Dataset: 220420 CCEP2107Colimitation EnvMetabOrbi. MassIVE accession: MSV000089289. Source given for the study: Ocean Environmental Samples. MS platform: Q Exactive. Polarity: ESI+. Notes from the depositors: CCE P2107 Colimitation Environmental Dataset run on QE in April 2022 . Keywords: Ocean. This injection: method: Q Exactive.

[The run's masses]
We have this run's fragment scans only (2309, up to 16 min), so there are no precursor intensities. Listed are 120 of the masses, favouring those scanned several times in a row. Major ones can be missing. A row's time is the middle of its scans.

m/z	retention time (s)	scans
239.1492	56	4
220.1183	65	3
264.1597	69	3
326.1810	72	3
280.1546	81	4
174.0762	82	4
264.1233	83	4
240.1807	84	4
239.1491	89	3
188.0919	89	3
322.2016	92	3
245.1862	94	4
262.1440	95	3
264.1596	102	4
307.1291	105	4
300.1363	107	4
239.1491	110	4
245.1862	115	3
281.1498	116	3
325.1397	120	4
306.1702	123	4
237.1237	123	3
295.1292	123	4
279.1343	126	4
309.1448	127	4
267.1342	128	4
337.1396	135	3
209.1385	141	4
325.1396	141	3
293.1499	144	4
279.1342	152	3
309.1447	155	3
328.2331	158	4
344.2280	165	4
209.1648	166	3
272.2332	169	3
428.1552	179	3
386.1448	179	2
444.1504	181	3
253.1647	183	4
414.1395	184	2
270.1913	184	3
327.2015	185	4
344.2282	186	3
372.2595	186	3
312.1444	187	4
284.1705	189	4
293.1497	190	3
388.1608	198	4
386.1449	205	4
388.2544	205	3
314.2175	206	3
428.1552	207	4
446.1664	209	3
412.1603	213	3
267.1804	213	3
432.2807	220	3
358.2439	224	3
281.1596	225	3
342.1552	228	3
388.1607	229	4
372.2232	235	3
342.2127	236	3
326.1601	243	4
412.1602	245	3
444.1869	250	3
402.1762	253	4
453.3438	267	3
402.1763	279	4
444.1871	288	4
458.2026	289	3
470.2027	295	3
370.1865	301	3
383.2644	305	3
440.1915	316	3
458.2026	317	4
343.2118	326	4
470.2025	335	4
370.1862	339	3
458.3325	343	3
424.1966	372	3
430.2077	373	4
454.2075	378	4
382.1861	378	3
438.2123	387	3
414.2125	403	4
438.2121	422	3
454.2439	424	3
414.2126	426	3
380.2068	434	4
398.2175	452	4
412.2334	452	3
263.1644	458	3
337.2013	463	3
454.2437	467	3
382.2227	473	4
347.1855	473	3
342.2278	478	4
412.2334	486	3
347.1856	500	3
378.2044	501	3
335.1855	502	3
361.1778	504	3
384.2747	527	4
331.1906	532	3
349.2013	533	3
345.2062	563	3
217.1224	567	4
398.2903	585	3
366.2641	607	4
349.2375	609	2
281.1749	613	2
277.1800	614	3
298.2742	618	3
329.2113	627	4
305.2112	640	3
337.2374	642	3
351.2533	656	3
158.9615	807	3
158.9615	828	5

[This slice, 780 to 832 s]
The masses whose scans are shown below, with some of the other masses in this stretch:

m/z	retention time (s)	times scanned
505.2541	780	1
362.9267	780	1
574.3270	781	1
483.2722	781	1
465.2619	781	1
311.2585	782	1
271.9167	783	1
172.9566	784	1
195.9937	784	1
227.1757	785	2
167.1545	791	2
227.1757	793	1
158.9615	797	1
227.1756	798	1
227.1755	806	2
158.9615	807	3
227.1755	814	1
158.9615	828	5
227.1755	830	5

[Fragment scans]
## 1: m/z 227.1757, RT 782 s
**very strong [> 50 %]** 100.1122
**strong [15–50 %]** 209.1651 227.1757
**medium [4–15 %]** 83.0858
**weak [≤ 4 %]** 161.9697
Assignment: The ion is C12H23N2O2+.
Assigned peaks:
227.1757: C12H23N2O2+ (precursor)
209.1651: C12H21N2O+ loss of H2O
100.1122: C6H14N+
83.0858: C6H11+

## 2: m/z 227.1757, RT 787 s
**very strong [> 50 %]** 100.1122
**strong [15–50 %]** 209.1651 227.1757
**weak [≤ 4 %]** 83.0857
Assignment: The ion is C12H23N2O2+.
Assigned peaks:
227.1757: C12H23N2O2+ (precursor)
209.1651: C12H21N2O+ loss of H2O
100.1122: C6H14N+

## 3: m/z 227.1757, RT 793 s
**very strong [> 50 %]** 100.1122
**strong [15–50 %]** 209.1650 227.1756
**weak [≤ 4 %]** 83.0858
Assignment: The ion is C12H23N2O2+.
Assigned peaks:
227.1756: C12H23N2O2+ (precursor)
209.1650: C12H21N2O+ loss of H2O
100.1122: C6H14N+

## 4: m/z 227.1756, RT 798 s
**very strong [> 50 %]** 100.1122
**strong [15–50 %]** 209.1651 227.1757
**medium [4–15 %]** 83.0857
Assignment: The ion is C12H23N2O2+.
Assigned peaks:
227.1757: C12H23N2O2+ (precursor)
209.1651: C12H21N2O+ loss of H2O
100.1122: C6H14N+
83.0857: C6H11+

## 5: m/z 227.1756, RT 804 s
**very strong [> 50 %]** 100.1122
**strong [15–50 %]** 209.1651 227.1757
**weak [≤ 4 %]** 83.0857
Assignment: The ion is C12H23N2O2+.
Assigned peaks:
227.1757: C12H23N2O2+ (precursor)
209.1651: C12H21N2O+ loss of H2O
100.1122: C6H14N+

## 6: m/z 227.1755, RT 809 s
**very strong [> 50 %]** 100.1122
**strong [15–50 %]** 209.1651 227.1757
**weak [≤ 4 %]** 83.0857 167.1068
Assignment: The ion is C12H23N2O2+.
Assigned peaks:
227.1757: C12H23N2O2+ (precursor)
209.1651: C12H21N2O+ loss of H2O
100.1122: C6H14N+

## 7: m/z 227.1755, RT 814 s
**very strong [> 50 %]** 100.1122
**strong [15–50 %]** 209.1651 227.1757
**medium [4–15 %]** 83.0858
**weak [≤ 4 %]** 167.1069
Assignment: The ion is C12H23N2O2+.
Assigned peaks:
227.1757: C12H23N2O2+ (precursor)
209.1651: C12H21N2O+ loss of H2O
100.1122: C6H14N+
83.0858: C6H11+

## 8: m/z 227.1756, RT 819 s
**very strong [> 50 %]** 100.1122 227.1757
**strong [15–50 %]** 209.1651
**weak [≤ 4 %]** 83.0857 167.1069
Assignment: The ion is C12H23N2O2+.
Assigned peaks:
227.1757: C12H23N2O2+ (precursor)
209.1651: C12H21N2O+ loss of H2O
100.1122: C6H14N+

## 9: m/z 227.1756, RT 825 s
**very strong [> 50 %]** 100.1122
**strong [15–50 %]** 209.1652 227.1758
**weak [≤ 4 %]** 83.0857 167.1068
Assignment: The ion is C12H23N2O2+.
Assigned peaks:
227.1758: C12H23N2O2+ (precursor)
209.1652: C12H21N2O+ loss of H2O
100.1122: C6H14N+

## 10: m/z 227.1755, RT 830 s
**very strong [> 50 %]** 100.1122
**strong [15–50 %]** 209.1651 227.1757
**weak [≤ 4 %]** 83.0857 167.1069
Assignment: The ion is C12H23N2O2+.
Assigned peaks:
227.1757: C12H23N2O2+ (precursor)
209.1651: C12H21N2O+ loss of H2O
100.1122: C6H14N+

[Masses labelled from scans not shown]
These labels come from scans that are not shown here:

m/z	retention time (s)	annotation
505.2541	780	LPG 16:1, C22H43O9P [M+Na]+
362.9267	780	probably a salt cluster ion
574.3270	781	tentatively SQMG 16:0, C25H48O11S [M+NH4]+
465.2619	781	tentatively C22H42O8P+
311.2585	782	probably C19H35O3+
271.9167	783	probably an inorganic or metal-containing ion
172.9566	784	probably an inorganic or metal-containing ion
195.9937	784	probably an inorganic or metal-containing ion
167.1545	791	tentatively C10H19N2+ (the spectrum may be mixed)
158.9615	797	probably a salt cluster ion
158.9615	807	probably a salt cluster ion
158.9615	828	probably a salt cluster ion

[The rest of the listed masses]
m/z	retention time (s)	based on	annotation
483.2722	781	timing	probably [M+H]+ of the molecule that gives 505.2541 (LPG 16:1)
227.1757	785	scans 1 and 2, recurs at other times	C12H23N2O2+ (perhaps background, or a peak's tail)
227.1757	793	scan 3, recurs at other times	C12H23N2O2+ (perhaps background, or a peak's tail)
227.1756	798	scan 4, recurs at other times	C12H23N2O2+ (perhaps background, or a peak's tail)
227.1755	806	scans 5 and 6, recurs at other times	C12H23N2O2+ (perhaps background, or a peak's tail)
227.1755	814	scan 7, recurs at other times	C12H23N2O2+ (perhaps background, or a peak's tail)
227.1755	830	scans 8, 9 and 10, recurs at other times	C12H23N2O2+ (perhaps background, or a peak's tail)

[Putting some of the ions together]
- At 780 s, 2 masses probably come from one molecule, LPG 16:1 (C22H43O9P): 505.2541 [M+Na]+ and 483.2722 [M+H]+.